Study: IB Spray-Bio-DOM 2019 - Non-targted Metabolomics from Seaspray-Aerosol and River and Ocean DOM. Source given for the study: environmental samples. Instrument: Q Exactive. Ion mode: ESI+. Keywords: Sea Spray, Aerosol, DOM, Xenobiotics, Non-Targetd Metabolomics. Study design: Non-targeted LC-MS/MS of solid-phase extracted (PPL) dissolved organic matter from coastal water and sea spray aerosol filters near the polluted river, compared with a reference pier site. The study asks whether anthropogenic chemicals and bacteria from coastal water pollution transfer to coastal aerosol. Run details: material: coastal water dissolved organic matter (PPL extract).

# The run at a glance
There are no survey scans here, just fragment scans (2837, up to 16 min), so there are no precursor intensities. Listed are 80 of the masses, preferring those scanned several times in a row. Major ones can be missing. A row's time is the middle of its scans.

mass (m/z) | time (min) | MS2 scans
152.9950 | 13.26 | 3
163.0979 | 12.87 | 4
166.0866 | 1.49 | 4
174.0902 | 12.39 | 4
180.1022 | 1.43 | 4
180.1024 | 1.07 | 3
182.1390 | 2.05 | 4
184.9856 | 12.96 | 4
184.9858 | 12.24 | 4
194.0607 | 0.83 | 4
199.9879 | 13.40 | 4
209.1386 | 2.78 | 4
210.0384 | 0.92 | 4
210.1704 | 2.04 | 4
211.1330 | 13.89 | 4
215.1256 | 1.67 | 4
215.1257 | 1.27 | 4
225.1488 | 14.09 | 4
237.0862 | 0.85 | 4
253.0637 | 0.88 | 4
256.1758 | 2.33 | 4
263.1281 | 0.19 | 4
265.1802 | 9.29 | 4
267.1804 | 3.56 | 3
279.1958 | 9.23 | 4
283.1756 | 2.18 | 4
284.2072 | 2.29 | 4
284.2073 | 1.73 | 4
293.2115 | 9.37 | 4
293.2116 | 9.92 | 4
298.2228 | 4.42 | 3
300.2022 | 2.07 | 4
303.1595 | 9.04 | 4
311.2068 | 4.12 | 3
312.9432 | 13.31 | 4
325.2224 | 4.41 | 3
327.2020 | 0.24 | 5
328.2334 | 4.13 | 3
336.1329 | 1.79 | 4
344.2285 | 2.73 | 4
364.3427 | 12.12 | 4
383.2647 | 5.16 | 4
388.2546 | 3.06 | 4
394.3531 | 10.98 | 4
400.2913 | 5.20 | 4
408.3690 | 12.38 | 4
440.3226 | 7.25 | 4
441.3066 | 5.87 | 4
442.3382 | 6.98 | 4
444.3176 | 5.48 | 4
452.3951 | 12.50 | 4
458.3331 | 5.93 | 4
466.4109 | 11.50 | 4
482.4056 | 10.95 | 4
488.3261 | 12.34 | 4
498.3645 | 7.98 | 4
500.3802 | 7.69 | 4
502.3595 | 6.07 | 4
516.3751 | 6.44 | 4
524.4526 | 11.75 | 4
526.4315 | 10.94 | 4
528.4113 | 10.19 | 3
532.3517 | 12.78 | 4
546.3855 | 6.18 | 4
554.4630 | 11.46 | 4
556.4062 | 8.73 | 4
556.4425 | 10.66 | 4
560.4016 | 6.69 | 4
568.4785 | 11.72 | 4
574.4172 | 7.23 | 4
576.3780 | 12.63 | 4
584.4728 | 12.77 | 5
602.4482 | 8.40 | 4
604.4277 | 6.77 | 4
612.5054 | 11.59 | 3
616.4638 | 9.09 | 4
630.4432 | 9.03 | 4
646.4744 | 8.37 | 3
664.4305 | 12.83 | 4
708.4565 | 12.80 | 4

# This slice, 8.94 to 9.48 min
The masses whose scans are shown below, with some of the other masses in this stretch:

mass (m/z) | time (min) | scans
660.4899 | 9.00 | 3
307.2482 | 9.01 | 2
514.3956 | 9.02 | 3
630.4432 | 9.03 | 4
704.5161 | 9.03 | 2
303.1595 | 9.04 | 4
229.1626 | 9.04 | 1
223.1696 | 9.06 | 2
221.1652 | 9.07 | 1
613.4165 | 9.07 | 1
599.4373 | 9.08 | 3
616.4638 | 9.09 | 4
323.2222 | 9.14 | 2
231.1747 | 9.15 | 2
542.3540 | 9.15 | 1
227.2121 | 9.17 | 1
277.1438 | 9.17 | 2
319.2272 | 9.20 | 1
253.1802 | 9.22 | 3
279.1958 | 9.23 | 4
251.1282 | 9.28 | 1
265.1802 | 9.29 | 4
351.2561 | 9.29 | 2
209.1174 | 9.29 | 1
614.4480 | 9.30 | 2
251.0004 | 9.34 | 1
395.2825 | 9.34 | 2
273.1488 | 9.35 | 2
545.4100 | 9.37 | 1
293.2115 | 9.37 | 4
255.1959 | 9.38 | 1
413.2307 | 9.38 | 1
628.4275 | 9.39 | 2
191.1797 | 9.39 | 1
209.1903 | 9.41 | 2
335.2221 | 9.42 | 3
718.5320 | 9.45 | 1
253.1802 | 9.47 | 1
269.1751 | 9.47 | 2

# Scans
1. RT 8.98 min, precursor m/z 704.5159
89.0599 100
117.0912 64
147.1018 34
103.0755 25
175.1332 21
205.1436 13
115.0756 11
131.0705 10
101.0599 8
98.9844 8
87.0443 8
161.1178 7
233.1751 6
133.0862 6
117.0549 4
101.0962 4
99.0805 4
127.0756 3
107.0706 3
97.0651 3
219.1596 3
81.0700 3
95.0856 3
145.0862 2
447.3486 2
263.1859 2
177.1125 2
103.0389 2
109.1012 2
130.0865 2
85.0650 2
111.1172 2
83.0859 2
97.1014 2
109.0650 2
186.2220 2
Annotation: Best ion formula, uncertain: C34H74NO13+. Confidence 0.80. Class: Organooxygen compounds.
Fragment ions: m/z 233.1751 C12H25O4+ | m/z 205.1436 C10H21O4+ | m/z 175.1332 C9H19O3+ | m/z 161.1178 C8H17O3+ | m/z 147.1018 C7H15O3+ | m/z 131.0705 C6H11O3+ | m/z 117.0912 C6H13O2+ | m/z 117.0549 C5H9O3+ | m/z 115.0756 C6H11O2+ | m/z 103.0755 C5H11O2+ | m/z 101.0962 C6H13O+ | m/z 101.0599 C5H9O2+ | m/z 89.0599 C4H9O2+ | m/z 87.0443 C4H7O2+

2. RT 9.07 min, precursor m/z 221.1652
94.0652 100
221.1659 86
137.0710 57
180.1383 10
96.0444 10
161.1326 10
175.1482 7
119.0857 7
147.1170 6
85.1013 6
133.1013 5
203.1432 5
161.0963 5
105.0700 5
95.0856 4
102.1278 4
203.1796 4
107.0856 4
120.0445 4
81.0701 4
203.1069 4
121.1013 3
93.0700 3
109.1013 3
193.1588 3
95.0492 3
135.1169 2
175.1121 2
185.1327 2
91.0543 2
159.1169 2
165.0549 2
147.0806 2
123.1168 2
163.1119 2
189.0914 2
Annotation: C13H21N2O+; most likely C13H20N2O as [M+H]+. No structure assigned. Confidence 0.99.
Fragment ions: m/z 221.1659 C13H21N2O+ precursor | m/z 180.1383 C11H18NO+ (loss of C2H3N) | m/z 161.1326 C12H17+ (loss of CH4N2O) | m/z 161.0963 C11H13O+ (loss of C2H8N2) | m/z 147.1170 C11H15+ (loss of C2H6N2O) | m/z 137.0710 C7H9N2O+ (loss of C6H12) | m/z 119.0857 C9H11+ (loss of C4H10N2O) | m/z 107.0856 C8H11+ (loss of C5H10N2O) | m/z 105.0700 C8H9+ (loss of C5H12N2O) | m/z 102.1278 C6H16N+ (loss of C7H5NO) | m/z 96.0444 C5H6NO+ (loss of C8H15N) | m/z 95.0856 C7H11+ (loss of C6H10N2O) | m/z 94.0652 C6H8N+ (loss of C7H13NO) | m/z 85.1013 C6H13+ (loss of C7H8N2O)

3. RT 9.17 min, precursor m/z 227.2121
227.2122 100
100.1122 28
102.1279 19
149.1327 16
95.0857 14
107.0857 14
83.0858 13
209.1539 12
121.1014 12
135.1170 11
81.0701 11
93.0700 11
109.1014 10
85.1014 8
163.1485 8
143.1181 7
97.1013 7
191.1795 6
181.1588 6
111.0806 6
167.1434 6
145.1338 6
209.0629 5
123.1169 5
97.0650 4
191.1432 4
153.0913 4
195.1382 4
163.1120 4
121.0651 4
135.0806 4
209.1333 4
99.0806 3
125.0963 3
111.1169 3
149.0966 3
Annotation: C13H27N2O+; most likely C13H26N2O as [M+H]+. No structure assigned. Confidence 0.95.
Fragment ions: m/z 227.2122 C13H27N2O+ precursor | m/z 181.1588 C12H21O+ (loss of CH6N2) | m/z 167.1434 C11H19O+ (loss of C2H8N2) | m/z 163.1485 C12H19+ | m/z 149.1327 C11H17+ | m/z 145.1338 C7H17N2O+ (loss of C6H10) | m/z 143.1181 C7H15N2O+ (loss of C6H12) | m/z 135.1170 C10H15+ | m/z 125.0963 C8H13O+ (loss of C5H14N2) | m/z 123.1169 C9H15+ (loss of C4H12N2O) | m/z 121.1014 C9H13+ | m/z 121.0651 C8H9O+ | m/z 111.1169 C8H15+ (loss of C5H12N2O) | m/z 111.0806 C7H11O+ (loss of C6H16N2) | m/z 109.1014 C8H13+ (loss of C5H14N2O) | m/z 107.0857 C8H11+ | m/z 102.1279 C6H16N+ (loss of C7H11NO) | m/z 100.1122 C6H14N+ (loss of C7H13NO) | m/z 99.0806 C6H11O+ (loss of C7H16N2) | m/z 97.1013 C7H13+ (loss of C6H14N2O) | m/z 97.0650 C6H9O+ (loss of C7H18N2) | m/z 95.0857 C7H11+ (loss of C6H16N2O) | m/z 93.0700 C7H9+ | m/z 85.1014 C6H13+ (loss of C7H14N2O) | m/z 83.0858 C6H11+ (loss of C7H16N2O) | m/z 81.0701 C6H9+ (loss of C7H18N2O)

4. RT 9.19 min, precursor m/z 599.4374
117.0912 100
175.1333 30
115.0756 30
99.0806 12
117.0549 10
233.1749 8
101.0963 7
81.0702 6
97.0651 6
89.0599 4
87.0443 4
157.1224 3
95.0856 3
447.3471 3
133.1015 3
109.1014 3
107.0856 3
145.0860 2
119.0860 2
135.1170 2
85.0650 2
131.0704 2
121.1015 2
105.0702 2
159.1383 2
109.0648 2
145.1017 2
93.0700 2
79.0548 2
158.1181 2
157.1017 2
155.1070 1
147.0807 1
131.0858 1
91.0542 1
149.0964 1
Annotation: [M+H]+ of C30H62O11: PPG (10), CC(O)COC(C)COC(C)COC(C)COC(C)COC(C)COC(C)COC(C)COC(C)COC(C)CO, or an isomer much like it. Confidence 0.95.
Candidates for C30H62O11 [M+H]+, with the chance of each: PPG (10), CC(O)COC(C)COC(C)COC(C)COC(C)COC(C)COC(C)COC(C)COC(C)COC(C)CO 0.50 | CC(O)COC(C)COC(C)COC(C)COC(C)COCC(C)OCC(C)OCC(C)OCC(C)OCC(C)O 0.09 | none of these 0.41
Fragment ions: m/z 233.1749 C12H25O4+ | m/z 175.1333 C9H19O3+ | m/z 117.0912 C6H13O2+ | m/z 117.0549 C5H9O3+ | m/z 115.0756 C6H11O2+ | m/z 101.0963 C6H13O+ | m/z 99.0806 C6H11O+ | m/z 97.0651 C6H9O+ | m/z 89.0599 C4H9O2+ | m/z 87.0443 C4H7O2+ | m/z 81.0702 C6H9+

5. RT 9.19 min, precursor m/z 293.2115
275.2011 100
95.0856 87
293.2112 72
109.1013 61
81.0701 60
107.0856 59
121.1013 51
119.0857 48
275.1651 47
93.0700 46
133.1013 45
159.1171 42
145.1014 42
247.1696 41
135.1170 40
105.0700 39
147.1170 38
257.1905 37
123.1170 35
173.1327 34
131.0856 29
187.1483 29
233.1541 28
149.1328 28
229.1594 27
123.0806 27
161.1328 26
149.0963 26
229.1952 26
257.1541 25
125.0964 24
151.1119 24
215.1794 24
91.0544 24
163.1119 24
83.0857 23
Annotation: Ion formula C18H29O3+; adduct and structure open. Confidence 1.00.
Fragment ions: m/z 293.2112 C18H29O3+ precursor | m/z 275.2011 C18H27O2+ (loss of H2O) | m/z 257.1905 C18H25O+ (loss of 2 H2O) | m/z 247.1696 C16H23O2+ (loss of C2H6O) | m/z 233.1541 C15H21O2+ (loss of C3H8O) | m/z 229.1952 C17H25+ (loss of CH2O2 + H2O) | m/z 229.1594 C16H21O+ | m/z 215.1794 C16H23+ (loss of C2H6O3) | m/z 187.1483 C14H19+ (loss of C4H10O3) | m/z 173.1327 C13H17+ (loss of C5H12O3) | m/z 163.1119 C11H15O+ (loss of C7H14O2) | m/z 161.1328 C12H17+ (loss of C6H12O3) | m/z 159.1171 C12H15+ (loss of C6H14O3) | m/z 151.1119 C10H15O+ (loss of C8H14O2) | m/z 149.1328 C11H17+ (loss of C7H12O3) | m/z 149.0963 C10H13O+ (loss of C8H16O2) | m/z 147.1170 C11H15+ (loss of C7H14O3) | m/z 145.1014 C11H13+ (loss of C7H16O3) | m/z 135.1170 C10H15+ (loss of C8H14O3) | m/z 131.0856 C10H11+ (loss of C8H18O3) | m/z 125.0964 C8H13O+ (loss of C10H16O2) | m/z 123.1170 C9H15+ (loss of C9H14O3) | m/z 123.0806 C8H11O+ (loss of C10H18O2) | m/z 121.1013 C9H13+ (loss of C9H16O3) | m/z 119.0857 C9H11+ (loss of C9H18O3) | m/z 109.1013 C8H13+ (loss of C10H16O3) | m/z 107.0856 C8H11+ (loss of C10H18O3) | m/z 105.0700 C8H9+ (loss of C10H20O3) | m/z 95.0856 C7H11+ (loss of C11H18O3) | m/z 93.0700 C7H9+ | m/z 91.0544 C7H7+ | m/z 83.0857 C6H11+ | m/z 81.0701 C6H9+

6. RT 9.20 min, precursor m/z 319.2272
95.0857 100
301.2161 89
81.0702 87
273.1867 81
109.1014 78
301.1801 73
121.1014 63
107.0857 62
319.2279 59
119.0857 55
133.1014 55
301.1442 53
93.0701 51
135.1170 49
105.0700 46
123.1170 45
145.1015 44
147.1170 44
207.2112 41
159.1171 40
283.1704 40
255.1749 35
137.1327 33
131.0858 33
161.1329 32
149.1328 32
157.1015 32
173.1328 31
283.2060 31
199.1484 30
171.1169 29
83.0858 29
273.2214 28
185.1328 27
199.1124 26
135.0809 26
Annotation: Ion formula C20H31O3+; adduct and structure open. Confidence 1.00.
Fragment ions: m/z 319.2279 C20H31O3+ precursor | m/z 301.2161 C20H29O2+ (loss of H2O) | m/z 283.2060 C20H27O+ (loss of 2 H2O) | m/z 273.2214 C19H29O+ (loss of CH2O2) | m/z 255.1749 C18H23O+ | m/z 207.2112 C15H27+ (loss of C5H4O3) | m/z 199.1484 C15H19+ (loss of C5H12O3) | m/z 185.1328 C14H17+ (loss of C6H14O3) | m/z 173.1328 C13H17+ (loss of C7H14O3) | m/z 171.1169 C13H15+ (loss of C7H16O3) | m/z 161.1329 C12H17+ (loss of C8H14O3) | m/z 159.1171 C12H15+ (loss of C8H16O3) | m/z 157.1015 C12H13+ (loss of C8H18O3) | m/z 149.1328 C11H17+ (loss of C9H14O3) | m/z 147.1170 C11H15+ (loss of C9H16O3) | m/z 145.1015 C11H13+ (loss of C9H18O3) | m/z 137.1327 C10H17+ (loss of C10H14O3) | m/z 135.1170 C10H15+ (loss of C10H16O3) | m/z 135.0809 C9H11O+ (loss of C11H20O2) | m/z 131.0858 C10H11+ (loss of C10H20O3) | m/z 123.1170 C9H15+ (loss of C11H16O3) | m/z 121.1014 C9H13+ (loss of C11H18O3) | m/z 119.0857 C9H11+ | m/z 109.1014 C8H13+ | m/z 107.0857 C8H11+ | m/z 105.0700 C8H9+ | m/z 95.0857 C7H11+ | m/z 93.0701 C7H9+ | m/z 83.0858 C6H11+ | m/z 81.0702 C6H9+

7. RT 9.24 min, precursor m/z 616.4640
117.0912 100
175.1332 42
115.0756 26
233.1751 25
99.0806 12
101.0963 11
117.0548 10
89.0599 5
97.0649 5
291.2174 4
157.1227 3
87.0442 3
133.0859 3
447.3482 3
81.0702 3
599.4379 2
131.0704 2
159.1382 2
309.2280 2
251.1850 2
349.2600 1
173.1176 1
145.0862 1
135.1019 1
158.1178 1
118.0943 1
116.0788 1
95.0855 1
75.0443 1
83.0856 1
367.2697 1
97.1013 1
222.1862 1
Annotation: Comes out with scan 4, and the two masses fit one molecule, C30H62O11, as [M+H]+ there and [M+NH4]+ here. [M+NH4]+ of C30H62O11: PPG (10), CC(O)COC(C)COC(C)COC(C)COC(C)COC(C)COC(C)COC(C)COC(C)COC(C)CO, or an isomer much like it. Confidence 0.94. Class: Organooxygen compounds.
Candidates for C30H62O11 [M+NH4]+, with the chance of each: PPG (10), CC(O)COC(C)COC(C)COC(C)COC(C)COC(C)COC(C)COC(C)COC(C)COC(C)CO 0.48 | CC(O)COC(C)COC(C)COC(C)COC(C)COCC(C)OCC(C)OCC(C)OCC(C)OCC(C)O 0.10 | none of these 0.42
Fragment ions: m/z 291.2174 C15H31O5+ | m/z 233.1751 C12H25O4+ | m/z 175.1332 C9H19O3+ | m/z 117.0912 C6H13O2+ | m/z 117.0548 C5H9O3+ | m/z 115.0756 C6H11O2+ | m/z 101.0963 C6H13O+ | m/z 99.0806 C6H11O+ | m/z 97.0649 C6H9O+ | m/z 89.0599 C4H9O2+

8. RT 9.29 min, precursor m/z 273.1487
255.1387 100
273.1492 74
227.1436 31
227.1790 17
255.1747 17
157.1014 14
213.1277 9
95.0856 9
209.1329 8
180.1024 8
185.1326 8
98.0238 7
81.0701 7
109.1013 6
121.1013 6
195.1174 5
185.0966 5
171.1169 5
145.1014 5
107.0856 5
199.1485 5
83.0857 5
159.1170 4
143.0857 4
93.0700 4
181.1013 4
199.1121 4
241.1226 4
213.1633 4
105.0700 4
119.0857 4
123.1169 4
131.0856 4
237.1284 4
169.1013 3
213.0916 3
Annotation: Ion formula C17H21O3+; adduct and structure open. Confidence 1.00.
Fragment ions: m/z 273.1492 C17H21O3+ precursor | m/z 255.1387 C17H19O2+ (loss of H2O) | m/z 241.1226 C16H17O2+ (loss of CH4O) | m/z 227.1436 C16H19O+ (loss of CH2O2) | m/z 213.1277 C15H17O+ (loss of C2H4O2) | m/z 209.1329 C16H17+ (loss of CH2O2 + H2O) | m/z 199.1485 C15H19+ (loss of C2H2O3) | m/z 199.1121 C14H15O+ (loss of C3H6O2) | m/z 195.1174 C15H15+ (loss of C2H6O3) | m/z 185.1326 C14H17+ (loss of C3H4O3) | m/z 185.0966 C13H13O+ (loss of C4H8O2) | m/z 181.1013 C14H13+ (loss of C3H8O3) | m/z 171.1169 C13H15+ (loss of C4H6O3) | m/z 159.1170 C12H15+ (loss of C5H6O3) | m/z 157.1014 C12H13+ (loss of C5H8O3) | m/z 145.1014 C11H13+ (loss of C6H8O3) | m/z 143.0857 C11H11+ (loss of C6H10O3) | m/z 121.1013 C9H13+ (loss of C8H8O3) | m/z 109.1013 C8H13+ (loss of C9H8O3) | m/z 107.0856 C8H11+ (loss of C9H10O3) | m/z 95.0856 C7H11+ (loss of C10H10O3) | m/z 93.0700 C7H9+ (loss of C10H12O3) | m/z 83.0857 C6H11+ (loss of C11H10O3) | m/z 81.0701 C6H9+ (loss of C11H12O3)

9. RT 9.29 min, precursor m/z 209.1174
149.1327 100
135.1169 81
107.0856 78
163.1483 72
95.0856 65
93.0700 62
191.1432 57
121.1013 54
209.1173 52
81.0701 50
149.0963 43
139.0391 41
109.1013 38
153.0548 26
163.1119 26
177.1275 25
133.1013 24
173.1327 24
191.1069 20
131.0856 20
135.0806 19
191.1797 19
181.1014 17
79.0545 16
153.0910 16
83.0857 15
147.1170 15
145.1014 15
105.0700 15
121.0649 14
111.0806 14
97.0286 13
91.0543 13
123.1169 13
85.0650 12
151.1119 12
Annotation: Ion formula C12H17O3+; adduct and structure open. Confidence 1.00.
Fragment ions: m/z 209.1173 C12H17O3+ precursor | m/z 191.1069 C12H15O2+ (loss of H2O) | m/z 163.1119 C11H15O+ (loss of CH2O2) | m/z 153.0910 C9H13O2+ (loss of C3H4O) | m/z 153.0548 C8H9O3+ (loss of C4H8) | m/z 151.1119 C10H15O+ (loss of C2H2O2) | m/z 149.0963 C10H13O+ (loss of C2H4O2) | m/z 147.1170 C11H15+ (loss of CH2O3) | m/z 145.1014 C11H13+ (loss of CH2O2 + H2O) | m/z 139.0391 C7H7O3+ (loss of C5H10) | m/z 135.1169 C10H15+ (loss of C2H2O3) | m/z 135.0806 C9H11O+ (loss of C3H6O2) | m/z 131.0856 C10H11+ (loss of C2H6O3) | m/z 123.1169 C9H15+ (loss of C3H2O3) | m/z 121.1013 C9H13+ (loss of C3H4O3) | m/z 121.0649 C8H9O+ (loss of C4H8O2) | m/z 111.0806 C7H11O+ (loss of C5H6O2) | m/z 109.1013 C8H13+ (loss of C4H4O3) | m/z 107.0856 C8H11+ (loss of C4H6O3) | m/z 105.0700 C8H9+ (loss of C4H8O3) | m/z 97.0286 C5H5O2+ (loss of C7H12O) | m/z 95.0856 C7H11+ (loss of C5H6O3) | m/z 93.0700 C7H9+ (loss of C5H8O3) | m/z 91.0543 C7H7+ (loss of C5H10O3) | m/z 85.0650 C5H9O+ (loss of C7H8O2) | m/z 83.0857 C6H11+ (loss of C6H6O3) | m/z 81.0701 C6H9+ (loss of C6H8O3) | m/z 79.0545 C6H7+ (loss of C6H10O3)

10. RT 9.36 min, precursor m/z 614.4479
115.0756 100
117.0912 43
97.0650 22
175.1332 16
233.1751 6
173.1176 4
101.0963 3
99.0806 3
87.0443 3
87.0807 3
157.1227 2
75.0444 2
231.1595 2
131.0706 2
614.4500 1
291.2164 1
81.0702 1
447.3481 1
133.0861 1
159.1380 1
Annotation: C30H64NO11+; most likely C30H60O11 as [M+NH4]+. No structure assigned. Confidence 0.96. Class: Organooxygen compounds.
Candidates for C30H60O11 [M+NH4]+, with the chance of each: CC(O)COC(C)COC(C)COC(C)COC(C)COC(C)COC(C)COC(C)COC(C)COCC1CO1 (in silico) 0.14 | CC(CO)OCC(C)OCC(C)OCC(C)OCC(C)OCC(C)OCC(C)OCC(C)OCC(C)OCC1CO1 (in silico) 0.03 | none of these 0.83
Fragment ions: m/z 614.4500 C30H64NO11+ precursor | m/z 233.1751 C12H25O4+ | m/z 175.1332 C9H19O3+ | m/z 173.1176 C9H17O3+ | m/z 117.0912 C6H13O2+ | m/z 115.0756 C6H11O2+ | m/z 97.0650 C6H9O+

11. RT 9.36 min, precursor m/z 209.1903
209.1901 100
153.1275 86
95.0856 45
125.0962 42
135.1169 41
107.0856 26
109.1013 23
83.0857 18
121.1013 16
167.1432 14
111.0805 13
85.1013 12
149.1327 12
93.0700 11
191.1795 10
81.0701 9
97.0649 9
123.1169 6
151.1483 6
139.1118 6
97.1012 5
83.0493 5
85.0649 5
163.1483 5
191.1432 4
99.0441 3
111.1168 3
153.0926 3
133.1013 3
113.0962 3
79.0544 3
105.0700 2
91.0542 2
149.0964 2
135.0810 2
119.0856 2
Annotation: Ion formula C14H25O+; adduct and structure open. Confidence 1.00.
Fragment ions: m/z 209.1901 C14H25O+ precursor | m/z 191.1795 C14H23+ (loss of H2O) | m/z 167.1432 C11H19O+ (loss of C3H6) | m/z 163.1483 C12H19+ (loss of C2H6O) | m/z 153.1275 C10H17O+ (loss of C4H8) | m/z 151.1483 C11H19+ (loss of C3H6O) | m/z 149.1327 C11H17+ (loss of C3H8O) | m/z 139.1118 C9H15O+ (loss of C5H10) | m/z 135.1169 C10H15+ (loss of C4H10O) | m/z 125.0962 C8H13O+ (loss of C6H12) | m/z 123.1169 C9H15+ (loss of C5H10O) | m/z 121.1013 C9H13+ (loss of C5H12O) | m/z 111.0805 C7H11O+ (loss of C7H14) | m/z 109.1013 C8H13+ (loss of C6H12O) | m/z 107.0856 C8H11+ (loss of C6H14O) | m/z 97.1012 C7H13+ (loss of C7H12O) | m/z 97.0649 C6H9O+ (loss of C8H16) | m/z 95.0856 C7H11+ (loss of C7H14O) | m/z 93.0700 C7H9+ (loss of C7H16O) | m/z 85.1013 C6H13+ (loss of C8H12O) | m/z 85.0649 C5H9O+ (loss of C9H16) | m/z 83.0857 C6H11+ (loss of C8H14O) | m/z 83.0493 C5H7O+ (loss of C9H18) | m/z 81.0701 C6H9+ (loss of C8H16O)

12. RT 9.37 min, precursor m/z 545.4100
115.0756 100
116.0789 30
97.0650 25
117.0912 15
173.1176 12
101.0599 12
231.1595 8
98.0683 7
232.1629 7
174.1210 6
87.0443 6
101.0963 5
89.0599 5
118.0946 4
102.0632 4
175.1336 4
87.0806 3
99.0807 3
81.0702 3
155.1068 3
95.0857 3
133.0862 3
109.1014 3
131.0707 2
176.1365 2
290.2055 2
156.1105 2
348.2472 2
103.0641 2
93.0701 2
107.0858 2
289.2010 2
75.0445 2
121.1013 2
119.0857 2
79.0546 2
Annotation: Best ion formula, uncertain: C26H58NO10+. What was isolated is the M+1 isotope of that ion. Confidence 0.50.

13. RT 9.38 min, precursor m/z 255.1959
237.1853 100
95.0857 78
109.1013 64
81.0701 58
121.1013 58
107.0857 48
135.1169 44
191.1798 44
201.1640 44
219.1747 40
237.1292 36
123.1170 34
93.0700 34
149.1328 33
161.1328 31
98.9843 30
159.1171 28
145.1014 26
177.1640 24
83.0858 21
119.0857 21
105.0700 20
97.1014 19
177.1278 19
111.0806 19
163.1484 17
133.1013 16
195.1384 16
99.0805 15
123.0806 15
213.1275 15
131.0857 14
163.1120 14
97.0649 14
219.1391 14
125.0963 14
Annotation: Ion formula C15H27O3+; adduct and structure open. Confidence 0.99.
Fragment ions: m/z 237.1853 C15H25O2+ (loss of H2O) | m/z 219.1747 C15H23O+ (loss of 2 H2O) | m/z 201.1640 C15H21+ (loss of 3 H2O) | m/z 195.1384 C12H19O2+ (loss of C3H8O) | m/z 191.1798 C14H23+ (loss of CH2O2 + H2O) | m/z 177.1640 C13H21+ (loss of C2H6O3) | m/z 177.1278 C12H17O+ | m/z 163.1484 C12H19+ (loss of C3H8O3) | m/z 161.1328 C12H17+ | m/z 159.1171 C12H15+ | m/z 149.1328 C11H17+ (loss of C4H10O3) | m/z 135.1169 C10H15+ (loss of C5H12O3) | m/z 131.0857 C10H11+ | m/z 125.0963 C8H13O+ (loss of C7H14O2) | m/z 123.1170 C9H15+ (loss of C6H12O3) | m/z 123.0806 C8H11O+ (loss of C7H16O2) | m/z 121.1013 C9H13+ (loss of C6H14O3) | m/z 119.0857 C9H11+ | m/z 111.0806 C7H11O+ (loss of C8H16O2) | m/z 109.1013 C8H13+ (loss of C7H14O3) | m/z 107.0857 C8H11+ (loss of C7H16O3) | m/z 105.0700 C8H9+ | m/z 99.0805 C6H11O+ (loss of C9H16O2) | m/z 97.1014 C7H13+ (loss of C8H14O3) | m/z 97.0649 C6H9O+ (loss of C9H18O2) | m/z 95.0857 C7H11+ (loss of C8H16O3) | m/z 93.0700 C7H9+ (loss of C8H18O3) | m/z 83.0858 C6H11+ (loss of C9H16O3) | m/z 81.0701 C6H9+ (loss of C9H18O3)

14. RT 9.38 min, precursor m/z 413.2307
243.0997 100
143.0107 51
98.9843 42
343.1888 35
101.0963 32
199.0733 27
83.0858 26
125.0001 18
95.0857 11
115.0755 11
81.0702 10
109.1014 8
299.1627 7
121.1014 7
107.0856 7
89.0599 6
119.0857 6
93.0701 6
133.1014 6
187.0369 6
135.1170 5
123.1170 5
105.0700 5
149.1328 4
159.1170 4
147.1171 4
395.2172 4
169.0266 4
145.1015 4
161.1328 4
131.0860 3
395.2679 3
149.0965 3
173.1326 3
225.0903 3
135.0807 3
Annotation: C18H38O8P+; most likely C18H37O8P as [M+H]+. No structure assigned. Confidence 0.93.
Fragment ions: m/z 343.1888 C14H32O7P+ (loss of C4H6O) | m/z 299.1627 C12H28O6P+ (loss of C6H10O2) | m/z 243.0997 C8H20O6P+ (loss of C10H18O2) | m/z 199.0733 C6H16O5P+ | m/z 187.0369 C4H12O6P+ | m/z 169.0266 C4H10O5P+ | m/z 159.1170 C12H15+ | m/z 149.1328 C11H17+ | m/z 147.1171 C11H15+ | m/z 145.1015 C11H13+ | m/z 143.0107 C2H8O5P+ | m/z 135.1170 C10H15+ | m/z 125.0001 C2H6O4P+ | m/z 123.1170 C9H15+ | m/z 121.1014 C9H13+ | m/z 119.0857 C9H11+ | m/z 115.0755 C6H11O2+ | m/z 109.1014 C8H13+ | m/z 107.0856 C8H11+ | m/z 105.0700 C8H9+ | m/z 101.0963 C6H13O+ | m/z 98.9843 H4O4P+ | m/z 95.0857 C7H11+ | m/z 93.0701 C7H9+ | m/z 89.0599 C4H9O2+ | m/z 83.0858 C6H11+ | m/z 81.0702 C6H9+

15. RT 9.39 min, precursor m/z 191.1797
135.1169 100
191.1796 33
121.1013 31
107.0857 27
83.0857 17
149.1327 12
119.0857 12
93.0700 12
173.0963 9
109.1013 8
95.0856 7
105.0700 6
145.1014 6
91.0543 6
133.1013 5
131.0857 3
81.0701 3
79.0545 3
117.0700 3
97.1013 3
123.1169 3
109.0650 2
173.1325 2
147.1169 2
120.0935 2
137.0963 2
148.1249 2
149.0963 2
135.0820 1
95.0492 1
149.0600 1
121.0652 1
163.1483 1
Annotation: Ion formula C14H23+; adduct and structure open. Confidence 1.00.
Fragment ions: m/z 191.1796 C14H23+ precursor | m/z 149.1327 C11H17+ (loss of C3H6) | m/z 135.1169 C10H15+ (loss of C4H8) | m/z 121.1013 C9H13+ (loss of C5H10) | m/z 119.0857 C9H11+ (loss of C5H12) | m/z 109.1013 C8H13+ (loss of C6H10) | m/z 107.0857 C8H11+ (loss of C6H12) | m/z 105.0700 C8H9+ (loss of C6H14) | m/z 95.0856 C7H11+ (loss of C7H12) | m/z 93.0700 C7H9+ (loss of C7H14) | m/z 91.0543 C7H7+ (loss of C7H16) | m/z 83.0857 C6H11+ (loss of C8H12)

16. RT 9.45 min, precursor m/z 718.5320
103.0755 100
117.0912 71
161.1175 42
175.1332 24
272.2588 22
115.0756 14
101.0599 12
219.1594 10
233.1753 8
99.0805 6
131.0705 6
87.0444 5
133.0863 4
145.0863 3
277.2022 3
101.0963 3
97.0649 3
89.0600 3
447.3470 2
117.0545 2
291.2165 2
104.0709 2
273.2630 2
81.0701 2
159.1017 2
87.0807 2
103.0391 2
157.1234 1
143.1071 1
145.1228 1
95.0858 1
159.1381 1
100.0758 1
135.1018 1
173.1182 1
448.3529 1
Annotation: Ion formula C35H76NO13+; adduct and structure open. Confidence 0.93.
Fragment ions: m/z 272.2588 C16H34NO2+ | m/z 233.1753 C12H25O4+ | m/z 219.1594 C11H23O4+ | m/z 175.1332 C9H19O3+ | m/z 161.1175 C8H17O3+ | m/z 131.0705 C6H11O3+ | m/z 117.0912 C6H13O2+ | m/z 115.0756 C6H11O2+ | m/z 103.0755 C5H11O2+ | m/z 101.0599 C5H9O2+ | m/z 99.0805 C6H11O+ | m/z 87.0444 C4H7O2+

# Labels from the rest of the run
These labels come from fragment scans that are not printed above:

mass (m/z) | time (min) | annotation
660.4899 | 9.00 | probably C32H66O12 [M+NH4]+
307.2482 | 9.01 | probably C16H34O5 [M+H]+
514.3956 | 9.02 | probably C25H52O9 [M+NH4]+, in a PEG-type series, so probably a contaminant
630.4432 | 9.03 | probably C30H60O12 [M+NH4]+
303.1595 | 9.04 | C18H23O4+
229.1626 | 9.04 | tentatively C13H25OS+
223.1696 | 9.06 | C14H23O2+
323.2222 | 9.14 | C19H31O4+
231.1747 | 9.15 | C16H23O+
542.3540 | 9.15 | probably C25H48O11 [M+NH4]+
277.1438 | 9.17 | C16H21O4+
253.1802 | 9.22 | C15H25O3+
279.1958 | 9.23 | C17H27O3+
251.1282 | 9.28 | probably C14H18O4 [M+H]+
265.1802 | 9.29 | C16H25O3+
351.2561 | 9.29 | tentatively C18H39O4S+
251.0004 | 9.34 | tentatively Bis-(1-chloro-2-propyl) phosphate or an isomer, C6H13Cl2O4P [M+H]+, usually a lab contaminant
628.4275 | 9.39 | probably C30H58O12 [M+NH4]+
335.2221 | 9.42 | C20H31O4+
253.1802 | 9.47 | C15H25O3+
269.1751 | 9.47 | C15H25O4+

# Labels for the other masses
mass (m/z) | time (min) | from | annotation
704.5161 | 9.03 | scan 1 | tentatively C34H74NO13+
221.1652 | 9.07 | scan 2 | probably C13H20N2O [M+H]+
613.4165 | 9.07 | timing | probably [M+H]+ of the molecule that gives 630.4432 (C30H60O12)
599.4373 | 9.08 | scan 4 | PPG (10) or an isomer, C30H62O11 [M+H]+, usually a lab contaminant
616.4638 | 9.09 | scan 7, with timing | probably [M+NH4]+ of the molecule that gives 599.4373 (PPG (10) or an isomer), usually a lab contaminant
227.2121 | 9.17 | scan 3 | probably C13H26N2O [M+H]+
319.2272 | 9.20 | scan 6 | C20H31O3+
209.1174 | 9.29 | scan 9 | C12H17O3+
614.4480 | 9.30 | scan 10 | probably C30H60O11 [M+NH4]+
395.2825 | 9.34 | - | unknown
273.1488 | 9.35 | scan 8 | C17H21O3+
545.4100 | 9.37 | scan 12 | perhaps an isotope peak of C26H58NO10+
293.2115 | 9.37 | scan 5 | C18H29O3+
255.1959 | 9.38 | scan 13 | C15H27O3+
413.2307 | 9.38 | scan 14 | probably C18H37O8P [M+H]+
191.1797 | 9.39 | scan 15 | C14H23+
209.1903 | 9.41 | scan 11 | C14H25O+
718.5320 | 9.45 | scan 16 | C35H76NO13+, in a PEG-type series, so probably a contaminant

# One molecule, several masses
- At 9.03 min, 2 masses probably come from one molecule, C30H60O12: 630.4432 [M+NH4]+ and 613.4165 [M+H]+.
- At 9.08 min, 2 masses probably come from one molecule, PPG (10) or an isomer (C30H62O11), usually a lab contaminant: 599.4373 [M+H]+ and 616.4638 [M+NH4]+.